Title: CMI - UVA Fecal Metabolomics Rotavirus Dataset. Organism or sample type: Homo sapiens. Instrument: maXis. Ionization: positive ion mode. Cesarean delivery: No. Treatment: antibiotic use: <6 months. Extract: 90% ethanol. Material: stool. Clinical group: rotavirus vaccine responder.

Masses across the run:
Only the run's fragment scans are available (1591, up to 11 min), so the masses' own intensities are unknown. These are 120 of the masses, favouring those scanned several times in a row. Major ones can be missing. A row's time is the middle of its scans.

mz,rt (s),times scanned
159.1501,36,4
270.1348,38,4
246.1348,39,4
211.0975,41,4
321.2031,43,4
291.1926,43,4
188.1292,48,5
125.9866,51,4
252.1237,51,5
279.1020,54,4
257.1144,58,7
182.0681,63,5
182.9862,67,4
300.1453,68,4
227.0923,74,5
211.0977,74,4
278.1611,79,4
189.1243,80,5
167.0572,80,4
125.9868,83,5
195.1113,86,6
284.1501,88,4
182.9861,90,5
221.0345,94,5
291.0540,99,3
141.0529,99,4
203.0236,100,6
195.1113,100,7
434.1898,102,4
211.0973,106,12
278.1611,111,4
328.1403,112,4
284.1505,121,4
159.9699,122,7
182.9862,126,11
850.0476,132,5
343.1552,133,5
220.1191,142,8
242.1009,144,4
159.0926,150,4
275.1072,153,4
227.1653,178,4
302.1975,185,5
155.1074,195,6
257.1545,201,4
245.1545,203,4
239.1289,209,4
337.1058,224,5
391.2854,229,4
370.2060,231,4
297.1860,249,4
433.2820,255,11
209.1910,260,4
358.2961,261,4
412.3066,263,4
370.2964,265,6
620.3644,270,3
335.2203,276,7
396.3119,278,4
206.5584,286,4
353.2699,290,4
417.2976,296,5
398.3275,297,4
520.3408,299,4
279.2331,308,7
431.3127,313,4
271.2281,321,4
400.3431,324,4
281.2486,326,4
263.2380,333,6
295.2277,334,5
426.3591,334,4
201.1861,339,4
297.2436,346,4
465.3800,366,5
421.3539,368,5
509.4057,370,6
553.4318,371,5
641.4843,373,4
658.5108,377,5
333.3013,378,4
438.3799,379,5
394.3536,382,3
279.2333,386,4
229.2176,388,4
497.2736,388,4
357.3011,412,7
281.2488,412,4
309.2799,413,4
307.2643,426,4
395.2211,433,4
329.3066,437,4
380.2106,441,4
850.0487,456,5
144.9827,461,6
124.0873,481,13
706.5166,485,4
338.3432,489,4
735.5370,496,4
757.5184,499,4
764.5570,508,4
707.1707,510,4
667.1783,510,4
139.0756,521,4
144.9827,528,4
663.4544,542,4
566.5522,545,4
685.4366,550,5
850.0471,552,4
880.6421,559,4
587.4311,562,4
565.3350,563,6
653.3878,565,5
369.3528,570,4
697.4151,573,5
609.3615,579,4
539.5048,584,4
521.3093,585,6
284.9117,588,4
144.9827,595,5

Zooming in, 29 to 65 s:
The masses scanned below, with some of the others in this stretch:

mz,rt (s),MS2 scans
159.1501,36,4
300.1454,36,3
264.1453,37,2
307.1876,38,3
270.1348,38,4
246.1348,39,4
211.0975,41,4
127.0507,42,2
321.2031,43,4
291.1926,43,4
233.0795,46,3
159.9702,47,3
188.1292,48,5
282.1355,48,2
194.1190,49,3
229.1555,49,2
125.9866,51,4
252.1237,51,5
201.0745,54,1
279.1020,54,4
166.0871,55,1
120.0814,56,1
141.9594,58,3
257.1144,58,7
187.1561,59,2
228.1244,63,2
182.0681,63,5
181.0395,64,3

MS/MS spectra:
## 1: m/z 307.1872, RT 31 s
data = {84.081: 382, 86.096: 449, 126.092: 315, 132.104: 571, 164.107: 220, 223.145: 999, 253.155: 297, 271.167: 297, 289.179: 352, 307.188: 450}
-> Fragments: 271.167 C13H23N2O4+, 253.155 C13H21N2O3+, 223.145 C12H19N2O2+, 126.092 C7H12NO+, 86.096 C5H12N+, 84.081 C5H10N+. Ion C13H27N2O6+, likely [M+H]+ of C13H26N2O6; structure open. Confidence 0.96. Likely class: Organooxygen compounds.
Possible structures for C13H26N2O6 [M+H]+ (probability):
CC(=O)NCCCCCNCC(=O)C(O)C(O)C(O)CO (in silico) 18%
CC(=O)NCCCCCNCC1(O)OC(CO)C(O)C1O (in silico) 3%
other 79%

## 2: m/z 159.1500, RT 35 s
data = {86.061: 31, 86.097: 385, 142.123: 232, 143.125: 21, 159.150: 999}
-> Fragment formulas: 142.123 C8H16NO+, 86.097 C5H12N+. C3:0 Cadaverine, CCC(=O)NCCCCCN; C8H18N2O, [M+H]+. No standard was run. Confidence 0.96. Likely class: Carboxylic acids and derivatives.
Possible structures for C8H18N2O [M+H]+ (probability):
C3:0 Cadaverine, CCC(=O)NCCCCCN 96%
other 4%

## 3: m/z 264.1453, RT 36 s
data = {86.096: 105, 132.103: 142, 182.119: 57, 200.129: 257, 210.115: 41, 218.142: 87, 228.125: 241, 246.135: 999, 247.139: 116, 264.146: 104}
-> Peaks explained: 246.135 C11H20NO5+, 228.125 C11H18NO4+, 200.129 C10H18NO3+, 132.103 C6H14NO2+. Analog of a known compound (CC(C)CC(NC(C=O)C(O)C(O)C(O)CO)C(=O)O); mass difference -30.0106, -CH2O. (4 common, 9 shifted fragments) That gives C11H21NO6 ([M+H]+). The link is tentative.

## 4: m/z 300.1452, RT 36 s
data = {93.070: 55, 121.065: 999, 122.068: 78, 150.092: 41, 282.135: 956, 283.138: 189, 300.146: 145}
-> Fragments: 282.135 C14H20NO5+, 121.065 C8H9O+, 93.070 C7H9+. Ion C14H22NO6+, likely [M+H]+ of C14H21NO6; structure open. Confidence 1.00.
Possible structures for C14H21NO6 [M+H]+ (probability):
Oc1ccc(CCNCC2(O)OCC(O)C(O)C2O)cc1 (in silico) 6%
OCC1OC(O)(CNCCc2ccc(O)cc2)C(O)C1O (in silico) 5%
other 89%

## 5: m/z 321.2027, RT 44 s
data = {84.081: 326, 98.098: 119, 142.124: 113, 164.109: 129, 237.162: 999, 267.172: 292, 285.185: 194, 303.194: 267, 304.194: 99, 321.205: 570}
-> Ion C14H29N2O6+, likely [M+H]+ of C14H28N2O6; structure open. Confidence 0.93.
Possible structures for C14H28N2O6 [M+H]+ (probability):
CCC(=O)NCCCCCNCC(=O)C(O)C(O)C(O)CO (in silico) 20%
other 80%

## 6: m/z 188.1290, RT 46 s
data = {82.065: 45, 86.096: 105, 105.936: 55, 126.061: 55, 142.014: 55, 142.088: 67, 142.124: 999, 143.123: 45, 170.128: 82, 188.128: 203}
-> Assigned product ions: 142.124 C8H16NO+, 142.088 C7H12NO2+, 86.096 C5H12N+, 82.065 C5H8N+. Ion C9H18NO3+, likely [M+H]+ of C9H17NO3; structure open. Confidence 0.94. Likely class: Carboxylic acids and derivatives.

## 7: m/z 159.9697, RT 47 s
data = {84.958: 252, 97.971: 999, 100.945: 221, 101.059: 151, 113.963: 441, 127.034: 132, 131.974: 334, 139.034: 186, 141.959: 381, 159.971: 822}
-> Likely inorganic or metal-containing ion. Confidence 0.65.

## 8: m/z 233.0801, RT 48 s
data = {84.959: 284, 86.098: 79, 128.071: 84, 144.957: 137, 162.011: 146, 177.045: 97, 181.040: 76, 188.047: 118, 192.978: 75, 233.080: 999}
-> Fragments with one fitting formula: 128.071 C6H10NO2+. Formula: undetermined. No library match.

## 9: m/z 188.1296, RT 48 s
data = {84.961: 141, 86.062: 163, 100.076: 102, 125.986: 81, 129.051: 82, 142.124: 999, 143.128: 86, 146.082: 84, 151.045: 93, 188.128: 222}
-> Losses from the precursor: CH2O2 to 142.124. Assigned product ions: 142.124 C8H16NO+, 100.076 C5H10NO+. Ion C9H18NO3+, likely [M+H]+ of C9H17NO3; structure open. Confidence 0.85. Likely class: Carboxylic acids and derivatives.

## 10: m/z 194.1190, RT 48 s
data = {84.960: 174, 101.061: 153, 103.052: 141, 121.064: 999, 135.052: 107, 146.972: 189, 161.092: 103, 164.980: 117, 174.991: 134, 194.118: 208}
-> The ion is C11H16NO2+. A better scan would help confirm this.

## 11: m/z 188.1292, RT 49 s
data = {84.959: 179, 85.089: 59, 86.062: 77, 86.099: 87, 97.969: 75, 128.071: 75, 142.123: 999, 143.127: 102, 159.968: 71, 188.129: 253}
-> Losses from the precursor: CH2O2 to 142.123. Fragments: 142.123 C8H16NO+, 128.071 C6H10NO2+. Ion C9H18NO3+, likely [M+H]+ of C9H17NO3; structure open. Confidence 0.83. Likely class: Carboxylic acids and derivatives.

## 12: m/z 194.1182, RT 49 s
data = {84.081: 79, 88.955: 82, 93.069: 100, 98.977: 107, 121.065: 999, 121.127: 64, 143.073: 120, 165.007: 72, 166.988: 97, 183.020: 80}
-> Ion C11H16NO2+, likely [M+H]+ of C11H15NO2; structure open. Confidence 0.80.

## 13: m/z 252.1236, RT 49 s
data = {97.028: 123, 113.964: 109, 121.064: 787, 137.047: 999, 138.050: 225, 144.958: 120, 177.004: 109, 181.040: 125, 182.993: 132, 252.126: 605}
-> Candidate ion formulas, none certain: C13H18NO4+ 0.48. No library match.

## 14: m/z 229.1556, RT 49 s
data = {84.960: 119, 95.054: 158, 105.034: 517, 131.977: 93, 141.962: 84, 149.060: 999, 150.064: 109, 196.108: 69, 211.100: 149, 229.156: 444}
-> Ion formula probably C11H21N2O3+. This ion alone may not settle the call. Much of the strong signal is not assigned to this ion.

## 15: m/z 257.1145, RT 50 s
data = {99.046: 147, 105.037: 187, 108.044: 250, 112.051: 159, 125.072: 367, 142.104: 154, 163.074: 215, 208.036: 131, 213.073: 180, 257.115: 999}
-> Losses from the precursor: C5H8O4 to 125.072. Ion formula probably C11H17N2O5+. A better scan would help confirm this.

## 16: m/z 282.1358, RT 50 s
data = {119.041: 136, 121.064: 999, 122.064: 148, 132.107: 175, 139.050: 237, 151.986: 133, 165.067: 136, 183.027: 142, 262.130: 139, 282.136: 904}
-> Ion formula probably C14H20NO5+. A better scan would help confirm this.

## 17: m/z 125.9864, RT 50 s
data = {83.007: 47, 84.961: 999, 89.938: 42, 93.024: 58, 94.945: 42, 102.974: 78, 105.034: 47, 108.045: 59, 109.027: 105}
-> Probably not a sample metabolite as such: calcium adduct ion, CaC3H4NO2+. Confidence 0.65.

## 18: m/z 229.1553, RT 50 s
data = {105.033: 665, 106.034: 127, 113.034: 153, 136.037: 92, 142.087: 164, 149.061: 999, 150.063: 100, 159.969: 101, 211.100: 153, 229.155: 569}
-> Ion formula probably C11H21N2O3+. This ion alone may not settle the call.

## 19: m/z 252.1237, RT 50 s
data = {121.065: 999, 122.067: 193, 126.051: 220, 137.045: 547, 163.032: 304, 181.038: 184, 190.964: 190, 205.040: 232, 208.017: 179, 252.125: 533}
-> Ion C13H18NO4+, likely [M+H]+ of C13H17NO4; structure open.

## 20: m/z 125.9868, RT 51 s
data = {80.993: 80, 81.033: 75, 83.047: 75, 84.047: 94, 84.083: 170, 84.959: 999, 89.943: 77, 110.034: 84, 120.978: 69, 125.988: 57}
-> Likely inorganic or metal-containing ion. Confidence 0.80.

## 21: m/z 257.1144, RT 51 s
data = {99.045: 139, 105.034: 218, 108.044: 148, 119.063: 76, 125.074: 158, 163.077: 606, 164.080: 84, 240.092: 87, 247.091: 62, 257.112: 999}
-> Fragments with one fitting formula: 99.045 C5H7O2+. Candidate ion formulas, none certain: C11H17N2O5+ 0.25. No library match.

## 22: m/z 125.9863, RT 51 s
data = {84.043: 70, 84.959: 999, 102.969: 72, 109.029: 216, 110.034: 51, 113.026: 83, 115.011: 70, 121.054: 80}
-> Likely inorganic or metal-containing ion. Confidence 0.80.

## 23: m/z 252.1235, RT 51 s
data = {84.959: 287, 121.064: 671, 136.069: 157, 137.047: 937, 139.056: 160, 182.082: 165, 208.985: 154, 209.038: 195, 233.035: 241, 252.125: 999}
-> Assigned product ions: 182.082 C9H12NO3+, 121.064 C8H9O+. Ion formula probably C13H18NO4+.

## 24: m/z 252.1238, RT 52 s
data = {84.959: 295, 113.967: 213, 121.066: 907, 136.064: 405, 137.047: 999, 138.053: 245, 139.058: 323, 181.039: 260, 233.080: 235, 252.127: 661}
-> Fragments with one fitting formula: 121.066 C8H9O+. Formula: undetermined. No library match.

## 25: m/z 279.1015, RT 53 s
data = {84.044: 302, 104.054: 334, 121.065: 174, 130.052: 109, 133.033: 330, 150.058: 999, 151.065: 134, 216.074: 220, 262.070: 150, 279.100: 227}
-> Assigned product ions: 150.058 C5H12NO2S+, 104.054 C4H10NS+. Formula C10H18N2O5S, ion [M+H]+. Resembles gamma-Glutamylmethionine (C(CC(O)=NC(CCSC)C(=O)O)C(N)C(=O)O) but not peak for peak; possibly an isomer.

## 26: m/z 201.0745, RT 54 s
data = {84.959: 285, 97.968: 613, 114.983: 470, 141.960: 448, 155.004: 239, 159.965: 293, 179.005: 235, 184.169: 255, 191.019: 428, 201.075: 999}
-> Formula: undetermined. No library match.

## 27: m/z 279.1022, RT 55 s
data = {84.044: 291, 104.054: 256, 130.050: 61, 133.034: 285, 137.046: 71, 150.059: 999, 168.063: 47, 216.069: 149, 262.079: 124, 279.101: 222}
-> Losses from the precursor: C5H7NO3 to 150.059. Assigned ions: 216.069 C9H14NO3S+, 150.059 C5H12NO2S+, 130.050 C5H8NO3+, 104.054 C4H10NS+, 84.044 C4H6NO+. Tentatively gamma-Glutamylmethionine, CSCCC(NC(=O)CCC(N)C(=O)O)C(=O)O (C10H18N2O5S, [M+H]+). Confidence 0.54. Likely class: Carboxylic acids and derivatives.
Possible structures for C10H18N2O5S [M+H]+ (probability):
gamma-Glutamylmethionine, CSCCC(NC(=O)CCC(N)C(=O)O)C(=O)O 54%
Glu-Met, CSCCC(NC(=O)C(N)CCC(=O)O)C(=O)O 3%
other 43%

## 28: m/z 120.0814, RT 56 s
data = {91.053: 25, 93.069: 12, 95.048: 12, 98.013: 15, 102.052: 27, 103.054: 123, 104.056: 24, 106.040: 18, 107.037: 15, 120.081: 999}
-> Fragment formulas: 103.054 C8H7+, 93.069 C7H9+. The ion is C8H10N+. Confidence 1.00.

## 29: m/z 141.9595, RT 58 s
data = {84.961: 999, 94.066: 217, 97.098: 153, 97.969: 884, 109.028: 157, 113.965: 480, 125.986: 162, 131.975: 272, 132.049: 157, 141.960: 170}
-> Likely inorganic or metal-containing ion. Confidence 0.80.

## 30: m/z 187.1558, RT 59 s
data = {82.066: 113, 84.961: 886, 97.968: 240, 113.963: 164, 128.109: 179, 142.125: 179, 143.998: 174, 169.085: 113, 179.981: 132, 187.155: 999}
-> Ion formula probably C8H19N4O+. This spectrum alone may not be enough to confirm it. Much of the strong signal is not assigned to this ion.

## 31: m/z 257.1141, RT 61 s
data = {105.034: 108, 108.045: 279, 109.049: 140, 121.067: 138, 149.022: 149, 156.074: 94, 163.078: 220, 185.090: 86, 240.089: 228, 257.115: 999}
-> Fragment formulas: 240.089 C11H14NO5+, 108.045 C6H6NO+, 105.034 C7H5O+. Ion C11H17N2O5+, likely [M+H]+ of C11H16N2O5; structure open.

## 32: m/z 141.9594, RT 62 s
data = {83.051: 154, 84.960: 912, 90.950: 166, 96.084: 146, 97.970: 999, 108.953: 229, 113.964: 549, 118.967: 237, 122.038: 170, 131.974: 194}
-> Likely inorganic or metal-containing ion. Confidence 0.65.

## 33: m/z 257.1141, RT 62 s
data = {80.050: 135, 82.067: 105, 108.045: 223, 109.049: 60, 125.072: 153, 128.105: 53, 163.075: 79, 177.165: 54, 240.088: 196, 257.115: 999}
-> Losses from the precursor: NH3 to 240.088, C5H8O4 to 125.072. Assigned ions: 240.088 C11H14NO5+, 125.072 C6H9N2O+, 108.045 C6H6NO+. Ion C11H17N2O5+, likely [M+H]+ of C11H16N2O5; structure open.

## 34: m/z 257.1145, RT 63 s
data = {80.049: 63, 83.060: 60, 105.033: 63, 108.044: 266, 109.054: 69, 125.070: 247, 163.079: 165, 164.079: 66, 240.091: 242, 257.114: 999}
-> Assigned ions: 108.044 C6H6NO+, 83.060 C4H7N2+, 80.049 C5H6N+. Ion formula probably C11H17N2O5+.

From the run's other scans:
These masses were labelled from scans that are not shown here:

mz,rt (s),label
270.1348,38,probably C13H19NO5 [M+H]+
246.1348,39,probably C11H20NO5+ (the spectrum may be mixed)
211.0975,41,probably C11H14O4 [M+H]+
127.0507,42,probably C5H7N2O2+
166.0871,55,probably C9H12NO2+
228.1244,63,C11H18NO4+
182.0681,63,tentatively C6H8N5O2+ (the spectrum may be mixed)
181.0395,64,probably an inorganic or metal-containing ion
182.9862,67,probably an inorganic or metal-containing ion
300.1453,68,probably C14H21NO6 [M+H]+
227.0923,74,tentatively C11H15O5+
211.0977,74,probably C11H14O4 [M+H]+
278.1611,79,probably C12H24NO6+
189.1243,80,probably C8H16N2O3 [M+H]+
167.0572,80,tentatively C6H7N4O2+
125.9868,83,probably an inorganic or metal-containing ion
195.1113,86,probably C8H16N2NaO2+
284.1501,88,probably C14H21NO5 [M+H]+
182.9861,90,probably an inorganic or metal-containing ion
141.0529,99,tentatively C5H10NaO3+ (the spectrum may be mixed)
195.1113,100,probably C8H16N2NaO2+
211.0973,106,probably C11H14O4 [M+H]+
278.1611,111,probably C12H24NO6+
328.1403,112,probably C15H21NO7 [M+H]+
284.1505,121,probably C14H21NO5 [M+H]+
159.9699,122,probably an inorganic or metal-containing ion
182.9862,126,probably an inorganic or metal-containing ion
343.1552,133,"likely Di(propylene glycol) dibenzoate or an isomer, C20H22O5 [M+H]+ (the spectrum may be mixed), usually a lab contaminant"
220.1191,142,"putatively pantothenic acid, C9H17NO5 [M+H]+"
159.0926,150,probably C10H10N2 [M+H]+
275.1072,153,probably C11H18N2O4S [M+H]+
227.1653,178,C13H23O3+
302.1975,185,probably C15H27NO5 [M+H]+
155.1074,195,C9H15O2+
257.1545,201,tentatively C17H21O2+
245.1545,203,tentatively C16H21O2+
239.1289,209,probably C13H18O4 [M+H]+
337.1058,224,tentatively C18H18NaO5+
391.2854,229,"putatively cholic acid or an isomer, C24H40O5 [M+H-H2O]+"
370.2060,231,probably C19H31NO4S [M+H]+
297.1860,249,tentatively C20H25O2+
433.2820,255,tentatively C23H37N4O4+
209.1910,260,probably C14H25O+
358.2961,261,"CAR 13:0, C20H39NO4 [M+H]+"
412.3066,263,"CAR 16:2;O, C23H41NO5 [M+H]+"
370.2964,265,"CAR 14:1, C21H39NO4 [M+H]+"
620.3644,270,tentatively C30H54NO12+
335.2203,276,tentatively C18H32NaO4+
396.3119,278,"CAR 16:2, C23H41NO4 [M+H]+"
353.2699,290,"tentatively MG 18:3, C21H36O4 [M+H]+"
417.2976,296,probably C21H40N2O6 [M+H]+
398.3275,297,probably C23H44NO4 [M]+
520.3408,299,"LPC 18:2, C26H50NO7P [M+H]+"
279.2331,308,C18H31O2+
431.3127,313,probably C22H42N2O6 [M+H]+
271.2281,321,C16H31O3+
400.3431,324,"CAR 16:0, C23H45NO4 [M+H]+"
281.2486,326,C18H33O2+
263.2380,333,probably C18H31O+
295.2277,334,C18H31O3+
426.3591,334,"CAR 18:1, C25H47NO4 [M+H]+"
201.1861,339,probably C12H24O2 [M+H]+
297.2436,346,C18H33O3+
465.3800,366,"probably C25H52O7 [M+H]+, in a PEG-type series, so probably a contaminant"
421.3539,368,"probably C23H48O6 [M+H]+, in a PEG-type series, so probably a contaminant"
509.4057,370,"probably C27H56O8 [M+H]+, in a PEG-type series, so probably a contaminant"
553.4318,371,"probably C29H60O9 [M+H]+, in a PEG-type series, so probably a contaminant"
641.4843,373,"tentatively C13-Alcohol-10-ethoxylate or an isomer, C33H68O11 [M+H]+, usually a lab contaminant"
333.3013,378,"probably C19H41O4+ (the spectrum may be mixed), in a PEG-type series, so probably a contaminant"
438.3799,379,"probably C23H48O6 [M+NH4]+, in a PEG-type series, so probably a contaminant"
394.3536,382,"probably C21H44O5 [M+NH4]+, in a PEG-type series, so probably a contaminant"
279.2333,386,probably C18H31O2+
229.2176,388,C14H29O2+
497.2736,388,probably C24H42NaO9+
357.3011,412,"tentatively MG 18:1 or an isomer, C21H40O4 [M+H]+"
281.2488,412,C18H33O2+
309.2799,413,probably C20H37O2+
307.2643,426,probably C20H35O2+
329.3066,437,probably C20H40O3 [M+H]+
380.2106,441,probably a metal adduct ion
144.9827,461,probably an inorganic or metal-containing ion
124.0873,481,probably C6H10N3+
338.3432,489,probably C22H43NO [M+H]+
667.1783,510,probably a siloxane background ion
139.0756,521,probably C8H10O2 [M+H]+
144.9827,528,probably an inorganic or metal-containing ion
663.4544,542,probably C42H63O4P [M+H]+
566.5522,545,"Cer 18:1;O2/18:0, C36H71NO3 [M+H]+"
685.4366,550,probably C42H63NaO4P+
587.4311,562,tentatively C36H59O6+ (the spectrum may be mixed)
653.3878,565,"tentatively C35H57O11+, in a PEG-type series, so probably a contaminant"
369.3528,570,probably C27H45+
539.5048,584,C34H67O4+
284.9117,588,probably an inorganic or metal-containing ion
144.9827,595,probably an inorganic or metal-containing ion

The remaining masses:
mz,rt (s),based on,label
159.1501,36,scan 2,"C3:0 Cadaverine, C8H18N2O [M+H]+"
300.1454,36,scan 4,probably C14H21NO6 [M+H]+
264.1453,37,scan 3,probably C11H21NO6 [M+H]+
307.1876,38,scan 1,probably C13H26N2O6 [M+H]+
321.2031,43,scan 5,probably C14H28N2O6 [M+H]+
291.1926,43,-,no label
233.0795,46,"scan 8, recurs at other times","no label (perhaps background, or a peak's tail)"
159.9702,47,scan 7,probably an inorganic or metal-containing ion
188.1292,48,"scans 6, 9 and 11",probably C9H17NO3 [M+H]+
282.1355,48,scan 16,tentatively C14H20NO5+
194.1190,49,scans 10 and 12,probably C11H15NO2 [M+H]+
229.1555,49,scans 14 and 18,tentatively C11H21N2O3+ (the spectrum may be mixed)
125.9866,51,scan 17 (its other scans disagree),probably a calcium adduct ion
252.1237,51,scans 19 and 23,probably C13H17NO4 [M+H]+
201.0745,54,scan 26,no label
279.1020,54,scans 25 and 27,"tentatively gamma-Glutamylmethionine or an isomer, C10H18N2O5S [M+H]+"
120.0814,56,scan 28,C8H10N+
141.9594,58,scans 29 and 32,probably an inorganic or metal-containing ion
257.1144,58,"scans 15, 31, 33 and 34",probably C11H16N2O5 [M+H]+
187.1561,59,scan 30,tentatively C8H19N4O+ (the spectrum may be mixed)
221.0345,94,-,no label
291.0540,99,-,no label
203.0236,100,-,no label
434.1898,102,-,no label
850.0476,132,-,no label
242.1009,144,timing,probably [M+Na]+ of the molecule that gives 220.1191 (putatively pantothenic acid)
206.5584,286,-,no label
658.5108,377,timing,"probably [M+NH4]+ of the molecule that gives 641.4843 (tentatively C13-Alcohol-10-ethoxylate or an isomer), usually a lab contaminant"
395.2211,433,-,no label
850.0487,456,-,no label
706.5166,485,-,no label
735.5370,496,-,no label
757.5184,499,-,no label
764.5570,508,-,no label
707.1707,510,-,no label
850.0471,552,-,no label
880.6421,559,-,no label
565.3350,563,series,"probably a PEG-type polymer or detergent, in a series with steps of C2H4O"
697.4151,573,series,"probably a PEG-type polymer or detergent, in a series with steps of C2H4O"
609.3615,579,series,"probably a PEG-type polymer or detergent, in a series with steps of C2H4O"
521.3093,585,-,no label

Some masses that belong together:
- At 142 s, 2 masses probably come from one molecule, putatively pantothenic acid (C9H17NO5): 220.1191 [M+H]+ and 242.1009 [M+Na]+.
- At 373 s, 2 masses probably come from one molecule, tentatively C13-Alcohol-10-ethoxylate or an isomer (C33H68O11), usually a lab contaminant: 641.4843 [M+H]+ and 658.5108 [M+NH4]+.